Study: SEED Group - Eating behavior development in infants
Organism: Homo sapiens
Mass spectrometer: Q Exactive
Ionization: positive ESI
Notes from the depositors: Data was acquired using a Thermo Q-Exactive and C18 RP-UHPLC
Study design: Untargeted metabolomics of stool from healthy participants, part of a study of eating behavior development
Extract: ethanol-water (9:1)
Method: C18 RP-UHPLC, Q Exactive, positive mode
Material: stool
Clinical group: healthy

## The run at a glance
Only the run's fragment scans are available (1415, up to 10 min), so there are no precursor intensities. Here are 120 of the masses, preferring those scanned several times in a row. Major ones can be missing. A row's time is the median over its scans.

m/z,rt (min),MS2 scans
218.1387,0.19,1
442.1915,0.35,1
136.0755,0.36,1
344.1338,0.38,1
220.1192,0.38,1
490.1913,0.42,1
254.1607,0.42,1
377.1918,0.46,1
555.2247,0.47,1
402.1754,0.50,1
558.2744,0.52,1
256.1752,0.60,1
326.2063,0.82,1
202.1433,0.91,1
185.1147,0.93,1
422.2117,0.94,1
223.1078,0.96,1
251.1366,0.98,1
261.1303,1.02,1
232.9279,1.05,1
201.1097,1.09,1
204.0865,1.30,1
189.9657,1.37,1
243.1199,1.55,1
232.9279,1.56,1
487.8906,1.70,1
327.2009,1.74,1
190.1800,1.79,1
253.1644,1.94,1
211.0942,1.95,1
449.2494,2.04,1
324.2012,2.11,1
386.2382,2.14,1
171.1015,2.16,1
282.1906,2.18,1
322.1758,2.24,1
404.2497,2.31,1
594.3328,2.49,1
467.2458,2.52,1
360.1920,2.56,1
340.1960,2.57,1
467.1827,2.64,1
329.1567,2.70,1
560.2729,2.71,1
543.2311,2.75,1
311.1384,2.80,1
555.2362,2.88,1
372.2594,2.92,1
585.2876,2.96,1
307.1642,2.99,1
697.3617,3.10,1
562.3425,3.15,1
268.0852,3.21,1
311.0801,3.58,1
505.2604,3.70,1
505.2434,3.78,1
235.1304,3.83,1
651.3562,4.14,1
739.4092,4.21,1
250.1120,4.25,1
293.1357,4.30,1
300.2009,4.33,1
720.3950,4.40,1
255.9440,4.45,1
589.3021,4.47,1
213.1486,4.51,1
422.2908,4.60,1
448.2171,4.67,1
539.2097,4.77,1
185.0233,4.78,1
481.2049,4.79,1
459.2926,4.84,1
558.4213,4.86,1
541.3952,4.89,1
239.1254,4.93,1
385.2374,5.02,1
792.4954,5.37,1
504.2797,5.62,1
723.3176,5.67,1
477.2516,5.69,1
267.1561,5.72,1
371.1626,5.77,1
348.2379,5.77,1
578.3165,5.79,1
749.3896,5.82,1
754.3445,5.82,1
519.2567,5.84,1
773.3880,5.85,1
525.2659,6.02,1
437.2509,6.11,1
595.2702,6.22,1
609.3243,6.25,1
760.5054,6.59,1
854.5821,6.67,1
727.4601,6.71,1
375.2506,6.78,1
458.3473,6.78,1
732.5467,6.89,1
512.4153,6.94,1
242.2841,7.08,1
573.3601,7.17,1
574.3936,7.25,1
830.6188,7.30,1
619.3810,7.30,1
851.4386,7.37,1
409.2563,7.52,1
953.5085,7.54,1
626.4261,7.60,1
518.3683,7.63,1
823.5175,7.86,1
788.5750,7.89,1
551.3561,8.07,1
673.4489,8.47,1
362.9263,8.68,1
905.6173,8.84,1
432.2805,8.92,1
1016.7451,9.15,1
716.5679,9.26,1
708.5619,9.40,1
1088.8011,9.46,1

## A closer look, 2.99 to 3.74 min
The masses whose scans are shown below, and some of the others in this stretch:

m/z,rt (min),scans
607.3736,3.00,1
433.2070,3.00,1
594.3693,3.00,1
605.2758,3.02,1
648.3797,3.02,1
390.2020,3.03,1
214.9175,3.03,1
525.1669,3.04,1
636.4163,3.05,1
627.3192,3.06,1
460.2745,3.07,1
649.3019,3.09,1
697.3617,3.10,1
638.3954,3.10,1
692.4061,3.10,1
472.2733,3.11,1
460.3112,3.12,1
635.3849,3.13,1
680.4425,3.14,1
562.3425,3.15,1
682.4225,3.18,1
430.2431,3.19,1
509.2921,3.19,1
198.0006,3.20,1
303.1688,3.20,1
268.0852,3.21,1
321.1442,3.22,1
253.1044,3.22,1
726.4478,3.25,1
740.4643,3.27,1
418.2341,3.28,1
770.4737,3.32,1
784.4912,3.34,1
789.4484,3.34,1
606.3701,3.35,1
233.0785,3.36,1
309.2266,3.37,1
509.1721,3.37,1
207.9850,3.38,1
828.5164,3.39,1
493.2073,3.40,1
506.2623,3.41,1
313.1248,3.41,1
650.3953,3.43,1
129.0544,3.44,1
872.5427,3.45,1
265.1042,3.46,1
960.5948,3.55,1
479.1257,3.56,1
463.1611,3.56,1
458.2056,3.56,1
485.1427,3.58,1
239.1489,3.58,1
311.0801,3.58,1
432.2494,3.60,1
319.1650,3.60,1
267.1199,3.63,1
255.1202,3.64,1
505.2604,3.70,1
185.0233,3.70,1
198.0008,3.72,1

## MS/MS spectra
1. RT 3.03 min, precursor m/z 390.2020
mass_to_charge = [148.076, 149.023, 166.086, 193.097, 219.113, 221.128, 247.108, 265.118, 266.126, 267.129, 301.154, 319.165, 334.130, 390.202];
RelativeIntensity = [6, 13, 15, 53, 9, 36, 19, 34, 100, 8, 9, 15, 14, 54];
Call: Best ion formula, uncertain: C20H28N3O5+. This ion alone may not settle the call. Confidence 0.61.

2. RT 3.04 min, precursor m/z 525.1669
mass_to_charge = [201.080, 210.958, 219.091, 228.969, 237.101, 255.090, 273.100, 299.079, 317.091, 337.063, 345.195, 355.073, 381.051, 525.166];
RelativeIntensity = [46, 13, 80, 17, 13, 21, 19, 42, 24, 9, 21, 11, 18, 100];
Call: Not annotated.

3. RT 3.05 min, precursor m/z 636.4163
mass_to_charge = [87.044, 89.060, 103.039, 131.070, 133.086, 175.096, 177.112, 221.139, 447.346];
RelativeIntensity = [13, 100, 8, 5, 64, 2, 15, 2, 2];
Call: Assigned product ions: 177.112 C8H17O4+, 89.060 C4H9O2+, 87.044 C4H7O2+. C28H62NO14+; most likely C28H58O14 as [M+NH4]+. No structure assigned. Confidence 0.94.
Chance of each structure for C28H58O14 [M+NH4]+:
  CCOCCOCCOCCOCCOCCOCCOCCOCCOCCOCCOCCOCCOCCO (19%)
  OCCOCCOCCOCCOCCOCCOCCCCOCCOCCOCCOCCOCCOCCO (in silico) (13%)
  none of these (68%)

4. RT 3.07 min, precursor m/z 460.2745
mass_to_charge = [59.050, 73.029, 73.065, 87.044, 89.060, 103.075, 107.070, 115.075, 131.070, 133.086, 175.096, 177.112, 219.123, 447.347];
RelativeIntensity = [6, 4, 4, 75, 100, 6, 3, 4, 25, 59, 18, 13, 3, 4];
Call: Fragments: 175.096 C8H15O4+, 131.070 C6H11O3+, 89.060 C4H9O2+, 87.044 C4H7O2+. C19H42NO11+; most likely C19H38O11 as [M+NH4]+. No structure assigned. Confidence 0.73.
Chance of each structure for C19H38O11 [M+NH4]+:
  O=C(O)CCOCCOCCOCCOCCOCCOCCOCCOCCO (17%)
  COC(=O)COCCOCCOCCOCCOCCOCCOCCOCCO (8%)
  none of these (75%)

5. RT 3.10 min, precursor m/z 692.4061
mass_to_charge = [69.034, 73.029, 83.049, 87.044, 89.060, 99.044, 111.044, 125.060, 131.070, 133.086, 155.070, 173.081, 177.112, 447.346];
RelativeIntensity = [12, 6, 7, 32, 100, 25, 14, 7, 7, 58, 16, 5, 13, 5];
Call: Assigned product ions: 155.070 C8H11O3+, 99.044 C5H7O2+, 89.060 C4H9O2+, 87.044 C4H7O2+. C30H62NO16+; most likely C30H58O16 as [M+NH4]+. No structure assigned. Confidence 0.97.

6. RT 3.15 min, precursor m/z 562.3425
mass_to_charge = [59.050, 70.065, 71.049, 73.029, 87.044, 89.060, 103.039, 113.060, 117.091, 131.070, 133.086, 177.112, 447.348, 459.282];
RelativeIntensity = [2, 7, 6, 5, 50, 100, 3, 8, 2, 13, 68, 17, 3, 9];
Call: Fragment formulas: 89.060 C4H9O2+, 87.044 C4H7O2+. C24H52NO13+; most likely C24H48O13 as [M+NH4]+. No structure assigned. Confidence 0.94.
Chance of each structure for C24H48O13 [M+NH4]+:
  COC(=O)CCOCCOCCOCCOCCOCCOCCOCCOCCOCCOCCO (40%)
  O=C(O)CCCOCCOCCOCCOCCOCCOCCOCCOCCOCCOCCO (in silico) (4%)
  none of these (56%)

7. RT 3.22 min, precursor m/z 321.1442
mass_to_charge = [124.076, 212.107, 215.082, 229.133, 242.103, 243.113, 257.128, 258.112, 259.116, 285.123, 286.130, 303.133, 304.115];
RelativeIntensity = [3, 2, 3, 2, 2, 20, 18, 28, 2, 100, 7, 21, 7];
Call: Assigned ions: 285.123 C16H17N2O3+, 258.112 C15H16NO3+. C16H21N2O5+; most likely C16H20N2O5 as [M+H]+. No structure assigned. Confidence 0.90.

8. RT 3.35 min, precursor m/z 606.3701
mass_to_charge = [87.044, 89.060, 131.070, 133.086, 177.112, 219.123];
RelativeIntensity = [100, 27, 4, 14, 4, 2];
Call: Assigned product ions: 131.070 C6H11O3+, 89.060 C4H9O2+, 87.044 C4H7O2+. C26H56NO14+; most likely C26H52O14 as [M+NH4]+. No structure assigned. Confidence 1.00. Class: Carboxylic acids and derivatives.
Chance of each structure for C26H52O14 [M+NH4]+:
  CC(=O)OCCOCCOCCOCCOCCOCCOCCOCCOCCOCCOCCOCCO (in silico) (23%)
  none of these (77%)

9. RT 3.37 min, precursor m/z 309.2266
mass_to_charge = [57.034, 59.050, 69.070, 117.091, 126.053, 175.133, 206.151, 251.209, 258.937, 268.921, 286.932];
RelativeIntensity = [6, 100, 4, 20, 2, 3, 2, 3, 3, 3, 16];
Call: Peaks explained: 117.091 C6H13O2+, 59.050 C3H7O+, 57.034 C3H5O+. C15H33O6+; most likely C15H32O6 as [M+H]+. No structure assigned. Confidence 0.97. Class: Organooxygen compounds.
Chance of each structure for C15H32O6 [M+H]+:
  PPG (5), CC(O)COC(C)COC(C)COC(C)COC(C)CO (28%)
  CC(O)COCC(C)OC(C)COCC(C)OC(C)CO (8%)
  CC(O)COC(C)COCC(C)OCC(C)OCC(C)O (4%)
  OCCCOCCCOCCCOCCCOCCCO (3%)
  none of these (57%)

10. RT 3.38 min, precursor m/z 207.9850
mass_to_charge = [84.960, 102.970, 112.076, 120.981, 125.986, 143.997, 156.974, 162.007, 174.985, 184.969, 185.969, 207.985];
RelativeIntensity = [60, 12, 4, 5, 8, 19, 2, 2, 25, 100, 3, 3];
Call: Reads as inorganic or metal-containing ion. Confidence 0.80.

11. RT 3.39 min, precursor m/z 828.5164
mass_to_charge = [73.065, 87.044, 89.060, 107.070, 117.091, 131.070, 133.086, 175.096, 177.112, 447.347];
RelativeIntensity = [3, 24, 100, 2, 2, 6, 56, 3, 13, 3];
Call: Assigned ions: 89.060 C4H9O2+, 87.044 C4H7O2+. [M+NH4]+ of C36H74O19, probably OCCOCCOCCOCCOCCOCCOCCOCCOCCOCCOCCOCCOCCOCCOCCOCCOCCOCCO. Confidence 0.70. Class: Organooxygen compounds.
Chance of each structure for C36H74O19 [M+NH4]+:
  OCCOCCOCCOCCOCCOCCOCCOCCOCCOCCOCCOCCOCCOCCOCCOCCOCCOCCO (70%)
  none of these (30%)

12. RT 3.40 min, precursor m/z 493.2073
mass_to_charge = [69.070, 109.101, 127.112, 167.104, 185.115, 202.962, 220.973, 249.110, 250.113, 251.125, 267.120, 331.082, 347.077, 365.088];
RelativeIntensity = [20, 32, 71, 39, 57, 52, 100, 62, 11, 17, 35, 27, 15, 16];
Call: Fragments: 220.973 C4H6NaO7S+, 202.962 C4H4NaO6S+, 185.115 C8H18NaO3+, 167.104 C8H16NaO2+, 127.112 C8H15O+, 109.101 C8H13+. C20H38NaO10S+; most likely C20H38O10S as [M+Na]+. No structure assigned. Confidence 0.72.

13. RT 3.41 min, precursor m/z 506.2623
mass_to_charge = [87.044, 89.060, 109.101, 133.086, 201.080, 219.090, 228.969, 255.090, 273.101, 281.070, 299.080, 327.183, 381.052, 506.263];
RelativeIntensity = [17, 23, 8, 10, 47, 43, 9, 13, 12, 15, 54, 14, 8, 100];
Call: Low-mass fragments fit 109.101 C8H13+, 89.060 C4H9O2+, 87.044 C4H7O2+. Often a marker: 89.060 (polyethylene glycol unit); isomers are possible.

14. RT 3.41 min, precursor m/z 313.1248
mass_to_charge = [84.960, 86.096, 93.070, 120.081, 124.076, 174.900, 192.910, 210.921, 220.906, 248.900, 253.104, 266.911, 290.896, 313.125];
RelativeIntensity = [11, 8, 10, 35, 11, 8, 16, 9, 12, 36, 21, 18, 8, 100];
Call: Losses from the precursor: C2H4O2 to 253.104. Best ion formula, uncertain: C11H25N2O4S2+. This ion alone may not settle the call.

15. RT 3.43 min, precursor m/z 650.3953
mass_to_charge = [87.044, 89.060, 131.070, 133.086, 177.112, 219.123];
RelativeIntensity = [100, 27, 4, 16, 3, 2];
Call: Fragments: 131.070 C6H11O3+, 89.060 C4H9O2+, 87.044 C4H7O2+. [M+NH4]+ of C28H56O15, probably CC(=O)OCCOCCOCCOCCOCCOCCOCCOCCOCCOCCOCCOCCOCCO. Confidence 0.75. Class: Carboxylic acids and derivatives.
Chance of each structure for C28H56O15 [M+NH4]+:
  CC(=O)OCCOCCOCCOCCOCCOCCOCCOCCOCCOCCOCCOCCOCCO (75%)
  none of these (25%)

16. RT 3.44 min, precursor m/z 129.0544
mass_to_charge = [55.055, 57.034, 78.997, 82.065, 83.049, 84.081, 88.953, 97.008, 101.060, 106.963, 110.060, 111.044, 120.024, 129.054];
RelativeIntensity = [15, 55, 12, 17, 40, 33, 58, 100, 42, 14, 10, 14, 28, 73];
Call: Losses from the precursor: H2O to 111.044, CO to 101.060, CH2O2 to 83.049, C2H2O3 to 55.055. Low-mass fragments fit 111.044 C6H7O2+, 101.060 C5H9O2+, 83.049 C5H7O+, 57.034 C3H5O+, 55.055 C4H7+.

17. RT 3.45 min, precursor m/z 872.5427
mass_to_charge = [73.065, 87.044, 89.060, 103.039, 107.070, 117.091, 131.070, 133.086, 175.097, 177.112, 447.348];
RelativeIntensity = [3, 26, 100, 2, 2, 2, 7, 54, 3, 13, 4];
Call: [M+NH4]+ of C38H78O20, probably OCCOCCOCCOCCOCCOCCOCCOCCOCCOCCOCCOCCOCCOCCOCCOCCOCCOCCOCCO. Confidence 0.73. Class: Organooxygen compounds.
Chance of each structure for C38H78O20 [M+NH4]+:
  OCCOCCOCCOCCOCCOCCOCCOCCOCCOCCOCCOCCOCCOCCOCCOCCOCCOCCOCCO (73%)
  none of these (27%)

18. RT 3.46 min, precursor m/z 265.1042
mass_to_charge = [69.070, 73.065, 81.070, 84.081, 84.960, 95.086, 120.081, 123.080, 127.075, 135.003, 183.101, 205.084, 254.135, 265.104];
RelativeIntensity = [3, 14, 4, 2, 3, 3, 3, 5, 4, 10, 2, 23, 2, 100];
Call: Losses from the precursor: C2H4O2 to 205.084. Low-mass fragments fit 127.075 C7H11O2+, 123.080 C8H11O+, 120.081 C8H10N+, 81.070 C6H9+, 73.065 C4H9O+.

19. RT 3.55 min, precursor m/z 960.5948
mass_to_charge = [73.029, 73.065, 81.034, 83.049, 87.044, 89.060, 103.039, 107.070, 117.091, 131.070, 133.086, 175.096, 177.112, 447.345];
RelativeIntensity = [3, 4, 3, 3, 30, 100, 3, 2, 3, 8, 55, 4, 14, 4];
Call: Fragments: 177.112 C8H17O4+, 131.070 C6H11O3+, 89.060 C4H9O2+, 87.044 C4H7O2+. [M+NH4]+ of C42H86O22, probably OCCOCCOCCOCCOCCOCCOCCOCCOCCOCCOCCOCCOCCOCCOCCOCCOCCOCCOCCOCCOCCO. Confidence 0.77. Class: Organooxygen compounds.
Chance of each structure for C42H86O22 [M+NH4]+:
  OCCOCCOCCOCCOCCOCCOCCOCCOCCOCCOCCOCCOCCOCCOCCOCCOCCOCCOCCOCCOCCO (77%)
  none of these (23%)

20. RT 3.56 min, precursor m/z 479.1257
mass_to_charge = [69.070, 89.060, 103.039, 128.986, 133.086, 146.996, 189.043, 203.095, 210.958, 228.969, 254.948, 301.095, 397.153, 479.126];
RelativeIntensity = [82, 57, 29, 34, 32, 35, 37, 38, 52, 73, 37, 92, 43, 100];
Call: Reads as metal adduct ion. Confidence 0.57.

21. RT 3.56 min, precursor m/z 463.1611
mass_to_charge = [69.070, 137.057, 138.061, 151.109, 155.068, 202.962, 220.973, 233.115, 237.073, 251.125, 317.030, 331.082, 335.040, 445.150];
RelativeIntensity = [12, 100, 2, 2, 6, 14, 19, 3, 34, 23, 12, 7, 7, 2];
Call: Low-mass fragments fit 69.070 C5H9+. Ranked ion formulas (unconfirmed): C18H32NaO10S+ 0.15.

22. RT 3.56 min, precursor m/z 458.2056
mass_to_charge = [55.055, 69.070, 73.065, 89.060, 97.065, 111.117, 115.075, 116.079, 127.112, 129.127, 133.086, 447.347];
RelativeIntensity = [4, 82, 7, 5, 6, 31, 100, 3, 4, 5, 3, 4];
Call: Low-mass fragments fit 115.075 C6H11O2+, 111.117 C8H15+, 97.065 C6H9O+, 73.065 C4H9O+, 69.070 C5H9+. Ranked ion formulas (unconfirmed): C18H36NO10S+ 0.17.

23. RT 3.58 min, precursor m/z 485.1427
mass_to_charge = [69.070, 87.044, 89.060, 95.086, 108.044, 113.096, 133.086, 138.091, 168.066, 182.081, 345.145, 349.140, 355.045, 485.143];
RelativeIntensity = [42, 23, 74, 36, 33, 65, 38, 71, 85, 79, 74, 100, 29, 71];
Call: Low-mass fragments fit 168.066 C8H10NO3+, 138.091 C8H12NO+, 113.096 C7H13O+, 89.060 C4H9O2+, 69.070 C5H9+. Often a marker: 89.060 (polyethylene glycol unit); isomers are possible.

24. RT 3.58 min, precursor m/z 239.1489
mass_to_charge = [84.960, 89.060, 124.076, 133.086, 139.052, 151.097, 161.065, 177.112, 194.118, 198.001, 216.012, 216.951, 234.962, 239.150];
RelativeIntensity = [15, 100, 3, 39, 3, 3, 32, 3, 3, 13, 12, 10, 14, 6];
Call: [M+H]+ of C10H22O6, probably pentaethylene glycol, OCCOCCOCCOCCOCCO. Confidence 0.86. Class: Organooxygen compounds.
Chance of each structure for C10H22O6 [M+H]+:
  pentaethylene glycol, OCCOCCOCCOCCOCCO (86%)
  none of these (14%)

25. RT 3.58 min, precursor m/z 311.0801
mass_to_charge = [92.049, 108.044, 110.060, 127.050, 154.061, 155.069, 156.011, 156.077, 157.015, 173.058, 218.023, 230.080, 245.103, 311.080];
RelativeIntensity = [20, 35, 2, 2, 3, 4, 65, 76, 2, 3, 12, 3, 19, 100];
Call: Fragments: 245.103 C12H13N4O2+, 218.023 C6H8N3O4S+, 156.077 C6H10N3O2+, 156.011 C6H6NO2S+, 108.044 C6H6NO+, 92.049 C6H6N+. Level 2: Sulfadimethoxine | C12H14N4O4S | [M+H]+ | COc1cc(NS(=O)(=O)c2ccc(N)cc2)nc(OC)n1 Could also be Sulfadoxine (COc1ncnc(NS(=O)(=O)c2ccc(N)cc2)c1OC). (Benzene and substituted derivatives)

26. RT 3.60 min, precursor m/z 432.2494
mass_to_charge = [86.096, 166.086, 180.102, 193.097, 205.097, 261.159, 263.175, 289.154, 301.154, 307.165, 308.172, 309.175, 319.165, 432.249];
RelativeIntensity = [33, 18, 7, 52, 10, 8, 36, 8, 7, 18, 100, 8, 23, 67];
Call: Ranked ion formulas (unconfirmed): C23H34N3O5+ 0.85. Top candidate: [M+H]+ of C23H33N3O5. Assuming C23H34N3O5+: assigned ions: 263.175 C15H23N2O2+, 193.097 C10H13N2O2+.

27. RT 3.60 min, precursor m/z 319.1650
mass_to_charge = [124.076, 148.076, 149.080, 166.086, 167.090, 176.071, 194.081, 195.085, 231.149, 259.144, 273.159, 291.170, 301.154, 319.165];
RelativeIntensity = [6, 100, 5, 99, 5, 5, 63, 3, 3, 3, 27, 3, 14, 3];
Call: Assigned ions: 166.086 C9H12NO2+, 148.076 C9H10NO+. Ion formula C17H23N2O4+; adduct and structure open. Confidence 1.00.

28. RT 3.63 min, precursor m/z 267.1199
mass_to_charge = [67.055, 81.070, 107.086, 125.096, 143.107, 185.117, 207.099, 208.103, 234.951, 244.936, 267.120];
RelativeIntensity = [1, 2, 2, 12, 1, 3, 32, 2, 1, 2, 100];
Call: Assigned product ions: 207.099 C10H16NaO3+, 185.117 C10H17O3+, 125.096 C8H13O+, 107.086 C8H11+. C12H20NaO5+; most likely C12H20O5 as [M+Na]+. No structure assigned. Confidence 0.98.
Chance of each structure for C12H20O5 [M+Na]+:
  [(3R,5R,6S)-5-acetyloxy-2,4,6-trimethyloxan-3-yl] acetate, CC(=O)OC1C(C)OC(C)C(OC(C)=O)C1C (10%)
  [(4S,5R)-2-acetyloxy-4,5,6-trimethyloxan-3-yl] acetate, CC(=O)OC1OC(C)C(C)C(C)C1OC(C)=O (8%)
  CC(=O)OC1C(C)OC(C)C(C)C1OC(C)=O (6%)
  (4-acetyloxy-3,6-dimethyloxan-2-yl)methyl acetate, CC(=O)OCC1OC(C)CC(OC(C)=O)C1C (5%)
  CC(=O)OC1OC(C)C(OC(C)=O)C(C)C1C (5%)
  none of these (66%)

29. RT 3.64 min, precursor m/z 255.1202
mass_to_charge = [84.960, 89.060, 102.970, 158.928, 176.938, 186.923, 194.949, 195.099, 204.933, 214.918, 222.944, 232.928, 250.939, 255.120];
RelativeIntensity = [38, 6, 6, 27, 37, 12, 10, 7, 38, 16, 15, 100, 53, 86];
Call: Reads as inorganic or metal-containing ion. Confidence 0.80.

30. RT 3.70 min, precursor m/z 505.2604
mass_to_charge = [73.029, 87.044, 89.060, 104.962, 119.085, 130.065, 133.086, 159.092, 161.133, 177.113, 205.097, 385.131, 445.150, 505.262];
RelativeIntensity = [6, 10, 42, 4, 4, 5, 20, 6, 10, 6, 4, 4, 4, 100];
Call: Best ion formula, uncertain: C22H42NaO11+. This ion alone may not settle the call. Confidence 0.67.

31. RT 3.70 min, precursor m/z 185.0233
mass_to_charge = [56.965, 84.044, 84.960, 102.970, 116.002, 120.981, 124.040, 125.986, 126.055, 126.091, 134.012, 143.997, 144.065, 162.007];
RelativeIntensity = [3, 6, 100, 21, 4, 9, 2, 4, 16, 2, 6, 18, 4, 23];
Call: Likely calcium adduct ion: CaC5H9N2O3+. Confidence 0.93.

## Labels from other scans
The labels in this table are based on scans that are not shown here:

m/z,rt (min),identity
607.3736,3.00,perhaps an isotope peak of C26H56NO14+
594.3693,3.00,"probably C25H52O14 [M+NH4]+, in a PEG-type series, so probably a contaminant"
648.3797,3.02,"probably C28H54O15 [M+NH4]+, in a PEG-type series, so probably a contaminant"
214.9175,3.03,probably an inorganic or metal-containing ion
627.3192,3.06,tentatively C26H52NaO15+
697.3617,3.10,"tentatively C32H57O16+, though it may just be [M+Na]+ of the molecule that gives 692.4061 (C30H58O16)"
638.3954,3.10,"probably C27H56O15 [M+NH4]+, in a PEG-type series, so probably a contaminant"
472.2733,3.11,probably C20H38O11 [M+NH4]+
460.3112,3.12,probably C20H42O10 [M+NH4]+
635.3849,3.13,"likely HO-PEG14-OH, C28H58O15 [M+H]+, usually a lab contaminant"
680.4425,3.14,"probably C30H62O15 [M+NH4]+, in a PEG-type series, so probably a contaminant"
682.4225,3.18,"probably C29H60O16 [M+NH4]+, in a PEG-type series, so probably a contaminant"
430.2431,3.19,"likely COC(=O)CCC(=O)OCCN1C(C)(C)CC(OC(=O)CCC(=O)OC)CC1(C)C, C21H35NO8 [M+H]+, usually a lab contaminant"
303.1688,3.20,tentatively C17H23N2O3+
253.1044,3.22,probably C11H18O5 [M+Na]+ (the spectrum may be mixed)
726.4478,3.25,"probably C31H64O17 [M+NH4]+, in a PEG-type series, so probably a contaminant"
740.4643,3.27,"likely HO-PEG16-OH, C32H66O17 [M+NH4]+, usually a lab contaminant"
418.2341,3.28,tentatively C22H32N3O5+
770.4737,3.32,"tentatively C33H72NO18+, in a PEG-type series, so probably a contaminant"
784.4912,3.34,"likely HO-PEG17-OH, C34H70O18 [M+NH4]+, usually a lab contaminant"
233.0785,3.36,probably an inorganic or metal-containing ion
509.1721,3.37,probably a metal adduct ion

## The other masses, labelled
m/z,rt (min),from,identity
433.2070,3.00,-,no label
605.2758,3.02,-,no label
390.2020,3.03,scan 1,tentatively C20H28N3O5+
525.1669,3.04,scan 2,no label
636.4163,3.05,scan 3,"probably C28H58O14 [M+NH4]+, in a PEG-type series, so probably a contaminant"
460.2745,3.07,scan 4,probably C19H38O11 [M+NH4]+
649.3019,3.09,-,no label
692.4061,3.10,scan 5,"probably C30H58O16 [M+NH4]+, in a PEG-type series, so probably a contaminant"
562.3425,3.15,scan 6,probably C24H48O13 [M+NH4]+
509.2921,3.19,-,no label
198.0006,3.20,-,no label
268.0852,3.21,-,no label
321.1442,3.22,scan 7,probably C16H20N2O5 [M+H]+
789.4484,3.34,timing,"probably [M+Na]+ of the molecule that gives 784.4912 (likely HO-PEG17-OH), usually a lab contaminant"
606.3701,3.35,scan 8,probably C26H52O14 [M+NH4]+
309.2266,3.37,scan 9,probably C15H32O6 [M+H]+
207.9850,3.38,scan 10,probably an inorganic or metal-containing ion
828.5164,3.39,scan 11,"likely OCCOCCOCCOCCOCCOCCOCCOCCOCCOCCOCCOCCOCCOCCOCCOCCOCCOCCO, C36H74O19 [M+NH4]+, usually a lab contaminant"
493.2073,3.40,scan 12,probably C20H38O10S [M+Na]+
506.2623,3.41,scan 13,no label
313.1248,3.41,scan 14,tentatively C11H25N2O4S2+
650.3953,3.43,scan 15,"likely CC(=O)OCCOCCOCCOCCOCCOCCOCCOCCOCCOCCOCCOCCOCCO, C28H56O15 [M+NH4]+, usually a lab contaminant"
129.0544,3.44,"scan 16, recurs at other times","no label (perhaps background, or a peak's tail)"
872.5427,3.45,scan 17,"likely OCCOCCOCCOCCOCCOCCOCCOCCOCCOCCOCCOCCOCCOCCOCCOCCOCCOCCOCCO, C38H78O20 [M+NH4]+, usually a lab contaminant"
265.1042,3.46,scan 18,no label
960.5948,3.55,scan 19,"likely OCCOCCOCCOCCOCCOCCOCCOCCOCCOCCOCCOCCOCCOCCOCCOCCOCCOCCOCCOCCOCCO, C42H86O22 [M+NH4]+, usually a lab contaminant"
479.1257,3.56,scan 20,probably a metal adduct ion
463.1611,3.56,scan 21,no label
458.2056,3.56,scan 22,no label
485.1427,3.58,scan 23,no label
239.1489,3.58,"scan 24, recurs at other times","likely pentaethylene glycol, C10H22O6 [M+H]+, usually a lab contaminant (perhaps background, or a peak's tail)"
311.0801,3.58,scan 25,"putatively Sulfadimethoxine or an isomer, C12H14N4O4S [M+H]+, often an added standard"
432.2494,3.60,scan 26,no label
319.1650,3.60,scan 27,C17H23N2O4+
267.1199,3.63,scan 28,probably C12H20O5 [M+Na]+
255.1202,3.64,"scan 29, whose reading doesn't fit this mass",no label
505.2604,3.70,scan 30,tentatively C22H42NaO11+
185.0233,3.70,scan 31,probably a calcium adduct ion
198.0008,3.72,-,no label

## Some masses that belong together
- At 3.34 min, 2 masses probably come from one molecule, likely HO-PEG17-OH (C34H70O18), usually a lab contaminant: 784.4912 [M+NH4]+ and 789.4484 [M+Na]+.